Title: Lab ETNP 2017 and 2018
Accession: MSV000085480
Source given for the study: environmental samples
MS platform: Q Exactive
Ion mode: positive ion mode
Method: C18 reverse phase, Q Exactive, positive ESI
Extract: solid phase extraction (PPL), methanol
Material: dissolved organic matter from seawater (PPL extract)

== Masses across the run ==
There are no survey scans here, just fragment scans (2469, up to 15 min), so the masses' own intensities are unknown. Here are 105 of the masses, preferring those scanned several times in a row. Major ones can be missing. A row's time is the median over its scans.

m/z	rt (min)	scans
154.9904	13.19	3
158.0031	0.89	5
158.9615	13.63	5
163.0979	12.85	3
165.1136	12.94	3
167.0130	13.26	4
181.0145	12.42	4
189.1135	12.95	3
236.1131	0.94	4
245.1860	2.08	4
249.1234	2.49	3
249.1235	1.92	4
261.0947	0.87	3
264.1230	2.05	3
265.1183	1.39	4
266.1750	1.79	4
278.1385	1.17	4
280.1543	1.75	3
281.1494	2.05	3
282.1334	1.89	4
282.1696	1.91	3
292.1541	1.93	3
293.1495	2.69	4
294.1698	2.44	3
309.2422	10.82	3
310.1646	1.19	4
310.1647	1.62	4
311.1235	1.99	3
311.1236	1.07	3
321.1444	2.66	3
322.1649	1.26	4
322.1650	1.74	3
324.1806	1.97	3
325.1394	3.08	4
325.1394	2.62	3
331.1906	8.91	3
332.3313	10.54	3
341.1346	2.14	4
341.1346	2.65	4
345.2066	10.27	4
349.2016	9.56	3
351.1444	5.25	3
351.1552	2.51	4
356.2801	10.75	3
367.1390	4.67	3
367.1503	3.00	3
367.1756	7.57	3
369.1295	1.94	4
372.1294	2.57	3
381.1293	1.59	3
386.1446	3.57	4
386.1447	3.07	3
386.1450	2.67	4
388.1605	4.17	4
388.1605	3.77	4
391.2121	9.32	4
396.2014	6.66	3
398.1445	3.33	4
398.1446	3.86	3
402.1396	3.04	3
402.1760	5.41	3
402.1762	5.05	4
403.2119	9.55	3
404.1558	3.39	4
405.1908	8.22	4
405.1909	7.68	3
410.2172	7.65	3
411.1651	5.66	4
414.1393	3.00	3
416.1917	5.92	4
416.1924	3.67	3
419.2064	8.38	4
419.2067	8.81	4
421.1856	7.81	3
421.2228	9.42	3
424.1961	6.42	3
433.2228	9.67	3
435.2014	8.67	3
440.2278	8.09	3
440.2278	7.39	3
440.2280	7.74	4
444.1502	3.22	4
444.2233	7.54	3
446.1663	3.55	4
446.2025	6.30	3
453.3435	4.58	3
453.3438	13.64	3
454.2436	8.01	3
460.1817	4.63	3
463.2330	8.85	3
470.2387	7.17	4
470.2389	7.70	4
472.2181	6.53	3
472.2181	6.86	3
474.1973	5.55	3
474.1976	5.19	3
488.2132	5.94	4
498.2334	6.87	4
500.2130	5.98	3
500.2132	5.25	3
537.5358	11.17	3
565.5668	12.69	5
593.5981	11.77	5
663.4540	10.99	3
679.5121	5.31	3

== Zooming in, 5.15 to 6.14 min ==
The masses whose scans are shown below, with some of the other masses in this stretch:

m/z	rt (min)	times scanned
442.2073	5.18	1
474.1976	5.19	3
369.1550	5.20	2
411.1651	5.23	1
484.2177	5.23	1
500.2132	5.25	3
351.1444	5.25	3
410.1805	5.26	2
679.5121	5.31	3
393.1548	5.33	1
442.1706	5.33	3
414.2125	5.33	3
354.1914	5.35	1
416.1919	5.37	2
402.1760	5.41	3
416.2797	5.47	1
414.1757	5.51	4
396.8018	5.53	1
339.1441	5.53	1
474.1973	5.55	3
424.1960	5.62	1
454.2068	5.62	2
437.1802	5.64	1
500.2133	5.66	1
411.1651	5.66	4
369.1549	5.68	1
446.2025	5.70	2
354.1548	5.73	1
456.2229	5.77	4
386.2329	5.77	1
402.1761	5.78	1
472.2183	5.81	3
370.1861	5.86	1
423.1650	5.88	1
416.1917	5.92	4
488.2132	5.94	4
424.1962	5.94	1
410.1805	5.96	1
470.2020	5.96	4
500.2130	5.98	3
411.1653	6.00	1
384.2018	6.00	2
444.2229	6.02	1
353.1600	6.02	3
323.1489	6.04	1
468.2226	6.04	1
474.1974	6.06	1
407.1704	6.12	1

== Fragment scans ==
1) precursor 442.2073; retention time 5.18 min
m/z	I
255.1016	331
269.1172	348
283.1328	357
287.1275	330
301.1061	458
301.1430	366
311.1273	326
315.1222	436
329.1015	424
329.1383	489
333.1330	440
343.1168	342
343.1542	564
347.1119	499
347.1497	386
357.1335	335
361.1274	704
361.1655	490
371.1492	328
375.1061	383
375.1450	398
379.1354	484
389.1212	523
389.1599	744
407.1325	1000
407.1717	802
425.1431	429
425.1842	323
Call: The ion is C21H32NO9+.
Peak formulas, by exact mass:
  m/z 283.1328 C18H19O3+
  m/z 301.1430 C18H21O4+
  m/z 311.1273 C19H19O4+
  m/z 315.1222 C18H19O5+
  m/z 329.1015 C18H17O6+
  m/z 329.1383 C19H21O5+
  m/z 333.1330 C18H21O6+
  m/z 343.1168 C19H19O6+
  m/z 343.1542 C20H23O5+
  m/z 347.1119 C18H19O7+
  m/z 347.1497 C19H23O6+
  m/z 357.1335 C20H21O6+
  m/z 361.1274 C19H21O7+
  m/z 361.1655 C20H25O6+
  m/z 371.1492 C21H23O6+
  m/z 375.1450 C20H23O7+
  m/z 389.1599 C21H25O7+ (2 H2O + NH3 lost)
  m/z 407.1717 C21H27O8+ (H2O + NH3 lost)

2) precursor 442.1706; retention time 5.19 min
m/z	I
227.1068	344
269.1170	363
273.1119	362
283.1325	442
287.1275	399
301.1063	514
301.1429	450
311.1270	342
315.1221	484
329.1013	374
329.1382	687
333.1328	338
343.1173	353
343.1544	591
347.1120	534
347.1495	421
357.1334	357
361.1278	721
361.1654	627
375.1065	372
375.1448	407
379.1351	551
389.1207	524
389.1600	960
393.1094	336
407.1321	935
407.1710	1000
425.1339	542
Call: Likely formula C20H24O10 ([M+NH4]+, ion C20H28NO10+).
Peak formulas, by exact mass:
  m/z 227.1068 C15H15O2+
  m/z 269.1170 C17H17O3+
  m/z 273.1119 C16H17O4+
  m/z 283.1325 C18H19O3+
  m/z 287.1275 C17H19O4+
  m/z 301.1063 C17H17O5+
  m/z 301.1429 C18H21O4+
  m/z 311.1270 C19H19O4+
  m/z 315.1221 C18H19O5+
  m/z 329.1013 C18H17O6+
  m/z 329.1382 C19H21O5+
  m/z 333.1328 C18H21O6+
  m/z 343.1173 C19H19O6+
  m/z 347.1120 C18H19O7+
  m/z 347.1495 C19H23O6+ (CH5NO4 lost)
  m/z 361.1278 C19H21O7+
  m/z 375.1065 C19H19O8+
  m/z 407.1321 C20H23O9+ (H2O + NH3 lost)

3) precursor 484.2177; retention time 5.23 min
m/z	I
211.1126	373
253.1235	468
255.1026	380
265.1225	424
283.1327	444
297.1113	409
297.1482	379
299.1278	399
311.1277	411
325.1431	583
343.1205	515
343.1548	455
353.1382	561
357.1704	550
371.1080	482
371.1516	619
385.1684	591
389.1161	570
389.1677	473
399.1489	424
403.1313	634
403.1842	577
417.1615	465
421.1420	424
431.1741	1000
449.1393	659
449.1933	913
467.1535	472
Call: The ion is C23H34NO10+.

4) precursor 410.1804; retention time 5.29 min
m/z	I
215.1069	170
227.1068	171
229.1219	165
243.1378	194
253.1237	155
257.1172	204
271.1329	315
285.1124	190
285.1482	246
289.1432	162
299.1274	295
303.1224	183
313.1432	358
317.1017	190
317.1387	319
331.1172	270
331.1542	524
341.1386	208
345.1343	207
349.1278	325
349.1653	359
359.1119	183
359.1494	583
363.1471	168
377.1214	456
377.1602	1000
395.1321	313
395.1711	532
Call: Likely formula C20H24O8 ([M+NH4]+, ion C20H28NO8+). This scan alone may not settle the call.
Peak formulas, by exact mass:
  m/z 215.1069 C14H15O2+
  m/z 227.1068 C15H15O2+
  m/z 229.1219 C15H17O2+
  m/z 243.1378 C16H19O2+
  m/z 257.1172 C16H17O3+
  m/z 271.1329 C17H19O3+
  m/z 285.1124 C17H17O4+
  m/z 285.1482 C18H21O3+
  m/z 289.1432 C17H21O4+
  m/z 299.1274 C18H19O4+
  m/z 303.1224 C17H19O5+
  m/z 313.1432 C19H21O4+
  m/z 317.1017 C17H17O6+
  m/z 317.1387 C18H21O5+ (C2H7NO3 lost)
  m/z 331.1172 C18H19O6+
  m/z 331.1542 C19H23O5+ (CH5NO3 lost)
  m/z 345.1343 C19H21O6+
  m/z 349.1278 C18H21O7+ (C2H7NO lost)
  m/z 349.1653 C19H25O6+ (CH3NO2 lost)

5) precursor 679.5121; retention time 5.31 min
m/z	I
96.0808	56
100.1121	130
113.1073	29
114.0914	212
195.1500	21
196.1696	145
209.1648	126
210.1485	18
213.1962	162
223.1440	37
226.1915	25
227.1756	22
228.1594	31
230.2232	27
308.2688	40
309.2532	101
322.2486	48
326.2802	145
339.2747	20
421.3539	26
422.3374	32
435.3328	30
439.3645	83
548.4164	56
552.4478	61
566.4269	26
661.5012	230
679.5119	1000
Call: Likely formula C36H66N6O6 ([M+H]+, ion C36H67N6O6+).
Peak formulas, by exact mass:
  m/z 96.0808 C6H10N+
  m/z 100.1121 C6H14N+
  m/z 113.1073 C6H13N2+
  m/z 114.0914 C6H12NO+
  m/z 195.1500 C11H19N2O+
  m/z 196.1696 C12H22NO+
  m/z 209.1648 C12H21N2O+
  m/z 210.1485 C12H20NO2+
  m/z 213.1962 C12H25N2O+
  m/z 223.1440 C12H19N2O2+
  m/z 226.1915 C12H24N3O+
  m/z 227.1756 C12H23N2O2+
  m/z 228.1594 C12H22NO3+
  m/z 230.2232 C12H28N3O+
  m/z 308.2688 C18H34N3O+
  m/z 309.2532 C18H33N2O2+
  m/z 322.2486 C18H32N3O2+
  m/z 326.2802 C18H36N3O2+
  m/z 339.2747 C18H35N4O2+
  m/z 422.3374 C24H44N3O3+
  m/z 435.3328 C24H43N4O3+
  m/z 439.3645 C24H47N4O3+
  m/z 548.4164 C30H54N5O4+
  m/z 552.4478 C30H58N5O4+
  m/z 566.4269 C30H56N5O5+
  m/z 661.5012 C36H65N6O5+ (H2O lost)
  m/z 679.5119 precursor

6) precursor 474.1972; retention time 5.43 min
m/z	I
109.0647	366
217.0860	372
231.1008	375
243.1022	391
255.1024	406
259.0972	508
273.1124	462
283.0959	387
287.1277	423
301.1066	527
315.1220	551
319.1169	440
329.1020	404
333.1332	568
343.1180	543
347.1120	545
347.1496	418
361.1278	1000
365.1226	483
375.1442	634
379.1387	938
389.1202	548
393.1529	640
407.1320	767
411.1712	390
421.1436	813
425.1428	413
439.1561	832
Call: Likely formula C21H28O11 ([M+NH4]+, ion C21H32NO11+).
Peak formulas, by exact mass:
  m/z 109.0647 C7H9O+
  m/z 217.0860 C13H13O3+
  m/z 231.1008 C14H15O3+
  m/z 243.1022 C15H15O3+
  m/z 255.1024 C16H15O3+
  m/z 259.0972 C15H15O4+
  m/z 315.1220 C18H19O5+
  m/z 329.1020 C18H17O6+
  m/z 333.1332 C18H21O6+
  m/z 343.1180 C19H19O6+
  m/z 347.1120 C18H19O7+
  m/z 347.1496 C19H23O6+
  m/z 361.1278 C19H21O7+
  m/z 365.1226 C18H21O8+
  m/z 375.1442 C20H23O7+
  m/z 379.1387 C19H23O8+
  m/z 393.1529 C20H25O8+
  m/z 407.1320 C20H23O9+
  m/z 425.1428 C20H25O10+

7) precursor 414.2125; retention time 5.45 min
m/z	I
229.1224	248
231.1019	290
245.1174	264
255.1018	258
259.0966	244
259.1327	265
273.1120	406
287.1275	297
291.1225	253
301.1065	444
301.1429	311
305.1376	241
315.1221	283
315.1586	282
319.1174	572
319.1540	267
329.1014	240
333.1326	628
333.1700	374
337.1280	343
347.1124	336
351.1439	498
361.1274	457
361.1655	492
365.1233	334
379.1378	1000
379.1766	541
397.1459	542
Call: Likely formula C20H28O8 ([M+NH4]+, ion C20H32NO8+).
Peak formulas, by exact mass:
  m/z 287.1275 C17H19O4+
  m/z 301.1065 C17H17O5+
  m/z 301.1429 C18H21O4+
  m/z 305.1376 C17H21O5+
  m/z 315.1221 C18H19O5+
  m/z 315.1586 C19H23O4+
  m/z 319.1174 C17H19O6+
  m/z 319.1540 C18H23O5+
  m/z 333.1326 C18H21O6+
  m/z 333.1700 C19H25O5+
  m/z 337.1280 C17H21O7+
  m/z 351.1439 C18H23O7+
  m/z 361.1655 C20H25O6+ (2 H2O + NH3 lost)
  m/z 379.1766 C20H27O7+ (H2O + NH3 lost)

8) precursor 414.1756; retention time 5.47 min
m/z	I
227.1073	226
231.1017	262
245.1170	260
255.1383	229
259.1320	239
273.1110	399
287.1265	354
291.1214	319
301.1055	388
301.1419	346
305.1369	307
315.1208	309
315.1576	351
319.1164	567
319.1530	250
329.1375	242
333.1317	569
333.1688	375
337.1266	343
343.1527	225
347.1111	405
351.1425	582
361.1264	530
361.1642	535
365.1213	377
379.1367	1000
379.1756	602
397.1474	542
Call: The ion is C19H28NO9+. This scan alone may not settle the call.

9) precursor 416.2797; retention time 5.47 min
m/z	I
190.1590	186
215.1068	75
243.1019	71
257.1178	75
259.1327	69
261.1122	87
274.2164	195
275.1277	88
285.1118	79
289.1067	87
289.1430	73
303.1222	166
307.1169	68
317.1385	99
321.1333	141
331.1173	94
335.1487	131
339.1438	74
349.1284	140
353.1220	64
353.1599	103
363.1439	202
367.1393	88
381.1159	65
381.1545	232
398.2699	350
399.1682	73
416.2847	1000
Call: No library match. Formula: undetermined. Mass differences fit H2O to 398.2699.

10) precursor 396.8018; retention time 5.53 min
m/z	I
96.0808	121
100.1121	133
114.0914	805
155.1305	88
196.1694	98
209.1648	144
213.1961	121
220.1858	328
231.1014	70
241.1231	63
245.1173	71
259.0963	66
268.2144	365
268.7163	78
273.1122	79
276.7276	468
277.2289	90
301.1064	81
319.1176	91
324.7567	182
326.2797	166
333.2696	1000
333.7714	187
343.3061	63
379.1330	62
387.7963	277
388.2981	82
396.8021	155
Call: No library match. Formula: undetermined. Fragments with one fitting formula: 114.0914 C6H12NO+, 100.1121 C6H14N+, 96.0808 C6H10N+.

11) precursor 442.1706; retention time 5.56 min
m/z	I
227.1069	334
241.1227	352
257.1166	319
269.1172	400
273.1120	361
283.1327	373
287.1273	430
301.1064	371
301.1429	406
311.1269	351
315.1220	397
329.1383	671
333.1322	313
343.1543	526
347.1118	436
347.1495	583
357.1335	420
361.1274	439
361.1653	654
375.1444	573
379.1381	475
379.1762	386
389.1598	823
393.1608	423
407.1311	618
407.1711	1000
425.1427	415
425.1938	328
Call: Likely formula C20H24O10 ([M+NH4]+, ion C20H28NO10+).
Peak formulas, by exact mass:
  m/z 227.1069 C15H15O2+
  m/z 241.1227 C16H17O2+
  m/z 257.1166 C16H17O3+
  m/z 269.1172 C17H17O3+
  m/z 273.1120 C16H17O4+
  m/z 283.1327 C18H19O3+
  m/z 287.1273 C17H19O4+
  m/z 301.1064 C17H17O5+
  m/z 301.1429 C18H21O4+
  m/z 311.1269 C19H19O4+
  m/z 315.1220 C18H19O5+
  m/z 329.1383 C19H21O5+
  m/z 333.1322 C18H21O6+
  m/z 347.1118 C18H19O7+
  m/z 347.1495 C19H23O6+ (CH5NO4 lost)
  m/z 361.1274 C19H21O7+
  m/z 379.1381 C19H23O8+ (CH5NO2 lost)
  m/z 425.1427 C20H25O10+ (NH3 lost)

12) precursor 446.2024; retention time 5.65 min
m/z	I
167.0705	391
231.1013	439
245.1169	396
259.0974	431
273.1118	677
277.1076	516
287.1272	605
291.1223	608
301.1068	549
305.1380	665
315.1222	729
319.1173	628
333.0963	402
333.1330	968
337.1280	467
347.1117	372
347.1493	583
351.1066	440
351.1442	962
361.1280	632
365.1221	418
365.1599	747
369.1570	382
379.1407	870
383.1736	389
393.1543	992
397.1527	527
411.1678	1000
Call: Likely formula C20H28O10 ([M+NH4]+, ion C20H32NO10+).
Peak formulas, by exact mass:
  m/z 167.0705 C9H11O3+
  m/z 231.1013 C14H15O3+
  m/z 245.1169 C15H17O3+
  m/z 287.1272 C17H19O4+
  m/z 301.1068 C17H17O5+
  m/z 305.1380 C17H21O5+
  m/z 315.1222 C18H19O5+
  m/z 319.1173 C17H19O6+
  m/z 333.0963 C17H17O7+
  m/z 333.1330 C18H21O6+
  m/z 337.1280 C17H21O7+
  m/z 347.1117 C18H19O7+
  m/z 347.1493 C19H23O6+
  m/z 351.1066 C17H19O8+
  m/z 351.1442 C18H23O7+
  m/z 361.1280 C19H21O7+
  m/z 365.1221 C18H21O8+
  m/z 365.1599 C19H25O7+
  m/z 379.1407 C19H23O8+
  m/z 393.1543 C20H25O8+ (2 H2O + NH3 lost)

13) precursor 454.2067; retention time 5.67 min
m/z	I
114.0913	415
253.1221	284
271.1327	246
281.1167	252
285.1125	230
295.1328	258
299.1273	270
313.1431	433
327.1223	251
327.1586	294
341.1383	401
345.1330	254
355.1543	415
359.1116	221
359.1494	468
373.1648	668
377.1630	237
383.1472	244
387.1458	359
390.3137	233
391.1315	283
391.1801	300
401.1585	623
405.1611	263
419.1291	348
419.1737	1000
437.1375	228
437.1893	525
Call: The ion is C22H32NO9+.
Peak formulas, by exact mass:
  m/z 271.1327 C17H19O3+
  m/z 295.1328 C19H19O3+
  m/z 313.1431 C19H21O4+
  m/z 327.1223 C19H19O5+
  m/z 327.1586 C20H23O4+
  m/z 341.1383 C20H21O5+
  m/z 345.1330 C19H21O6+
  m/z 355.1543 C21H23O5+
  m/z 359.1116 C19H19O7+
  m/z 359.1494 C20H23O6+
  m/z 373.1648 C21H25O6+
  m/z 387.1458 C21H23O7+
  m/z 401.1585 C22H25O7+ (2 H2O + NH3 lost)

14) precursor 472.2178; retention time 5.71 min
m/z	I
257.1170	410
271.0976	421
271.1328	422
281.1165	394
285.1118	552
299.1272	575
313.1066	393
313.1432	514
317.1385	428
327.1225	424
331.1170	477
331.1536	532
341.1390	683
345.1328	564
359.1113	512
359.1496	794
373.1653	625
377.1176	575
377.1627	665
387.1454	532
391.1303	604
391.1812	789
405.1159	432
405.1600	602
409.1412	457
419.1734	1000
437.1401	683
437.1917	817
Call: Likely formula C22H30O10 ([M+NH4]+, ion C22H34NO10+).

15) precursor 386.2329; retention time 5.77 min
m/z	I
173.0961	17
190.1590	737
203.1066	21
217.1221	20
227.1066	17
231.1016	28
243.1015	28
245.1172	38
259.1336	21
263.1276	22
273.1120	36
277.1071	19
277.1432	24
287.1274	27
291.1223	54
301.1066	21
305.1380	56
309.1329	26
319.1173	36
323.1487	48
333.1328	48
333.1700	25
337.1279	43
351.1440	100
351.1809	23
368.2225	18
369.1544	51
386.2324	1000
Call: Best ion formula, uncertain: C23H32NO4+. This ion alone may not settle the call.
Peak formulas, by exact mass:
  m/z 190.1590 C13H20N+
  m/z 245.1172 C15H17O3+
  m/z 273.1120 C16H17O4+
  m/z 386.2324 precursor

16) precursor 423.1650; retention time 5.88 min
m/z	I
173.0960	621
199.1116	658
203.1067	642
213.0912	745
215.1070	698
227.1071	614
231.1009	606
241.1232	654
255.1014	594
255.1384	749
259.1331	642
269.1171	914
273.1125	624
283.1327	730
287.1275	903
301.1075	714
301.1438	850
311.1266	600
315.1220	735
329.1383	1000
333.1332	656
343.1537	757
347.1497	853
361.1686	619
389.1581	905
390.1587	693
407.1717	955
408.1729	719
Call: Best ion formula, uncertain: C21H27O9+.
Peak formulas, by exact mass:
  m/z 173.0960 C12H13O+
  m/z 199.1116 C14H15O+
  m/z 203.1067 C13H15O2+
  m/z 213.0912 C14H13O2+
  m/z 215.1070 C14H15O2+
  m/z 227.1071 C15H15O2+
  m/z 231.1009 C14H15O3+
  m/z 241.1232 C16H17O2+
  m/z 255.1014 C16H15O3+
  m/z 255.1384 C17H19O2+
  m/z 259.1331 C16H19O3+
  m/z 269.1171 C17H17O3+
  m/z 273.1125 C16H17O4+
  m/z 283.1327 C18H19O3+
  m/z 287.1275 C17H19O4+
  m/z 301.1075 C17H17O5+
  m/z 301.1438 C18H21O4+
  m/z 311.1266 C19H19O4+
  m/z 315.1220 C18H19O5+
  m/z 329.1383 C19H21O5+ (C2H6O4 lost)
  m/z 333.1332 C18H21O6+ (C3H6O3 lost)
  m/z 343.1537 C20H23O5+ (CH4O4 lost)
  m/z 347.1497 C19H23O6+ (C2H4O3 lost)

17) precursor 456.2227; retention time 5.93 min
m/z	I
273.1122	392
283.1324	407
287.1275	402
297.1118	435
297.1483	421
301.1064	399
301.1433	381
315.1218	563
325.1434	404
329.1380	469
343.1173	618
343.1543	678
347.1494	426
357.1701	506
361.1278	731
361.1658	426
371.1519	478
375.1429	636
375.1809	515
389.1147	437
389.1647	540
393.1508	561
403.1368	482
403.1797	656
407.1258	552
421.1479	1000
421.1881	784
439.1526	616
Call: The ion is C22H34NO9+. This scan alone may not settle the call.

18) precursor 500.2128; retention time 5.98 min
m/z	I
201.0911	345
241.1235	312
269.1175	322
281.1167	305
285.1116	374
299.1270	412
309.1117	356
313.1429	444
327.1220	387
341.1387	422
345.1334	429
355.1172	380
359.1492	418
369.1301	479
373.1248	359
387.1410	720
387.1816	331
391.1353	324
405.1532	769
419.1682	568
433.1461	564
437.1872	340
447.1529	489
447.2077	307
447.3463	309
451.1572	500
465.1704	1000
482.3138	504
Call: Best ion formula, uncertain: C23H34NO11+. This scan alone may not settle the call.

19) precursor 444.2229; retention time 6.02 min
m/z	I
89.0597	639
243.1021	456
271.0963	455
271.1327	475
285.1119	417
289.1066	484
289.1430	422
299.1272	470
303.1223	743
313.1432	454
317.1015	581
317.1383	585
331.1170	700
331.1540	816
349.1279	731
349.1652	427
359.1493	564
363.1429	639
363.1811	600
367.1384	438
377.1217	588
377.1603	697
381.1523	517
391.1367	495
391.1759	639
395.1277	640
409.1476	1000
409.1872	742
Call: Likely formula C21H30O9 ([M+NH4]+, ion C21H34NO9+).
Peak formulas, by exact mass:
  m/z 89.0597 C4H9O2+
  m/z 243.1021 C15H15O3+
  m/z 299.1272 C18H19O4+
  m/z 313.1432 C19H21O4+
  m/z 317.1383 C18H21O5+
  m/z 331.1170 C18H19O6+
  m/z 331.1540 C19H23O5+
  m/z 349.1279 C18H21O7+
  m/z 349.1652 C19H25O6+
  m/z 359.1493 C20H23O6+
  m/z 363.1429 C19H23O7+
  m/z 363.1811 C20H27O6+
  m/z 367.1384 C18H23O8+
  m/z 377.1603 C20H25O7+
  m/z 391.1759 C21H27O7+ (2 H2O + NH3 lost)
  m/z 409.1872 C21H29O8+ (H2O + NH3 lost)

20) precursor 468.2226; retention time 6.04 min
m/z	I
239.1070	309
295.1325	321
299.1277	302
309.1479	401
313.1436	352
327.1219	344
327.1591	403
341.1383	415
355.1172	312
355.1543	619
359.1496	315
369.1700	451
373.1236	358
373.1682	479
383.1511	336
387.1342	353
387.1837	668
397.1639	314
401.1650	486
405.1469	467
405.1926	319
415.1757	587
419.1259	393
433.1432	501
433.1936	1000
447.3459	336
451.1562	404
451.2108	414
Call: Likely formula C23H30O9 ([M+NH4]+, ion C23H34NO9+).

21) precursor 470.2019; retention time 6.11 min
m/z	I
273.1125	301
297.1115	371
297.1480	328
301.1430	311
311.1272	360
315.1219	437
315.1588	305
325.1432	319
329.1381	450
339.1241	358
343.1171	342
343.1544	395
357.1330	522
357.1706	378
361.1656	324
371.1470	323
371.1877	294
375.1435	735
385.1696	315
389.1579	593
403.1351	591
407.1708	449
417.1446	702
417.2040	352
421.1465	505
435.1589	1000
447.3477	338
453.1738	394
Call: Likely formula C22H28O10 ([M+NH4]+, ion C22H32NO10+).
Peak formulas, by exact mass:
  m/z 273.1125 C16H17O4+
  m/z 297.1480 C19H21O3+
  m/z 301.1430 C18H21O4+
  m/z 311.1272 C19H19O4+
  m/z 315.1588 C19H23O4+
  m/z 325.1432 C20H21O4+
  m/z 329.1381 C19H21O5+
  m/z 339.1241 C20H19O5+
  m/z 343.1171 C19H19O6+
  m/z 343.1544 C20H23O5+
  m/z 357.1330 C20H21O6+
  m/z 357.1706 C21H25O5+
  m/z 361.1656 C20H25O6+
  m/z 375.1435 C20H23O7+
  m/z 389.1579 C21H25O7+
  m/z 407.1708 C21H27O8+ (CH5NO2 lost)
  m/z 453.1738 C22H29O10+ (NH3 lost)

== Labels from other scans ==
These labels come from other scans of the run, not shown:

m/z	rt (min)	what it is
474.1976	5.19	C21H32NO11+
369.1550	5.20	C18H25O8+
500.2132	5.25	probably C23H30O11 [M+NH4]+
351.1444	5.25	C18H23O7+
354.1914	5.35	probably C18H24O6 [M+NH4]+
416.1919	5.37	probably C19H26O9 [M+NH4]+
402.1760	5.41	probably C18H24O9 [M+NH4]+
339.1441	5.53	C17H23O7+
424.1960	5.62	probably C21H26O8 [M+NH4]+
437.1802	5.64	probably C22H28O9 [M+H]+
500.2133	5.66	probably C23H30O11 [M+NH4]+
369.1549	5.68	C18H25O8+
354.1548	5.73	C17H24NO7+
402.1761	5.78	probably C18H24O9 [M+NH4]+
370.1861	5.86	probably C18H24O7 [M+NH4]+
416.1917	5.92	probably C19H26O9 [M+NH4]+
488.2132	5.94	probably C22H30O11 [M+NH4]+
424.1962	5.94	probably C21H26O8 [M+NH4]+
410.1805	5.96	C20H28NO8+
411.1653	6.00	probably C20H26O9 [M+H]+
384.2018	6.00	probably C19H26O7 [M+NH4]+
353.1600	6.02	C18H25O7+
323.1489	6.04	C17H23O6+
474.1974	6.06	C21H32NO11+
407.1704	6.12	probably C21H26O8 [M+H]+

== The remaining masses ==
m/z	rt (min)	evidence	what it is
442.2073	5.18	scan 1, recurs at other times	C21H32NO9+ (perhaps background, or a peak's tail)
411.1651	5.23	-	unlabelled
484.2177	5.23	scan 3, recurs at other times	probably C23H34NO10+ (perhaps background, or a peak's tail)
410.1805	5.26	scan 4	probably C20H24O8 [M+NH4]+
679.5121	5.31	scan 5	probably C36H66N6O6 [M+H]+
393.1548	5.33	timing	probably [M+H]+ of the molecule that gives 410.1805 (C20H24O8)
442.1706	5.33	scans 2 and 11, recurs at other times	probably C20H24O10 [M+NH4]+ (perhaps background, or a peak's tail)
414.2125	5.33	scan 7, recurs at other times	probably C20H28O8 [M+NH4]+ (perhaps background, or a peak's tail)
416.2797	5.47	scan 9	unlabelled
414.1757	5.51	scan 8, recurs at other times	probably C19H28NO9+ (perhaps background, or a peak's tail)
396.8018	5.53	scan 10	unlabelled
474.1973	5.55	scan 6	probably C21H28O11 [M+NH4]+
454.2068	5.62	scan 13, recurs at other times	C22H32NO9+ (perhaps background, or a peak's tail)
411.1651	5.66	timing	probably [M+H-H2O]+ of the molecule that gives 446.2025 (C20H28O10)
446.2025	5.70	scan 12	probably C20H28O10 [M+NH4]+
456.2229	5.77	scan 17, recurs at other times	probably C22H34NO9+ (perhaps background, or a peak's tail)
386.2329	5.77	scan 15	tentatively C23H32NO4+
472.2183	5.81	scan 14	probably C22H30O10 [M+NH4]+
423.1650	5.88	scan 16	tentatively C21H27O9+
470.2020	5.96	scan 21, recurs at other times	probably C22H28O10 [M+NH4]+ (perhaps background, or a peak's tail)
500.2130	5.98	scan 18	tentatively C23H34NO11+
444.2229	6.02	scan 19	probably C21H30O9 [M+NH4]+
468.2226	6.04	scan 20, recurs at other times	probably C23H30O9 [M+NH4]+ (perhaps background, or a peak's tail)

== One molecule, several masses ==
- At 5.26 min, 2 masses probably come from one molecule, C20H24O8: 410.1805 [M+NH4]+ and 393.1548 [M+H]+.
- At 5.70 min, 2 masses probably come from one molecule, C20H28O10: 446.2025 [M+NH4]+ and 411.1651 [M+H-H2O]+.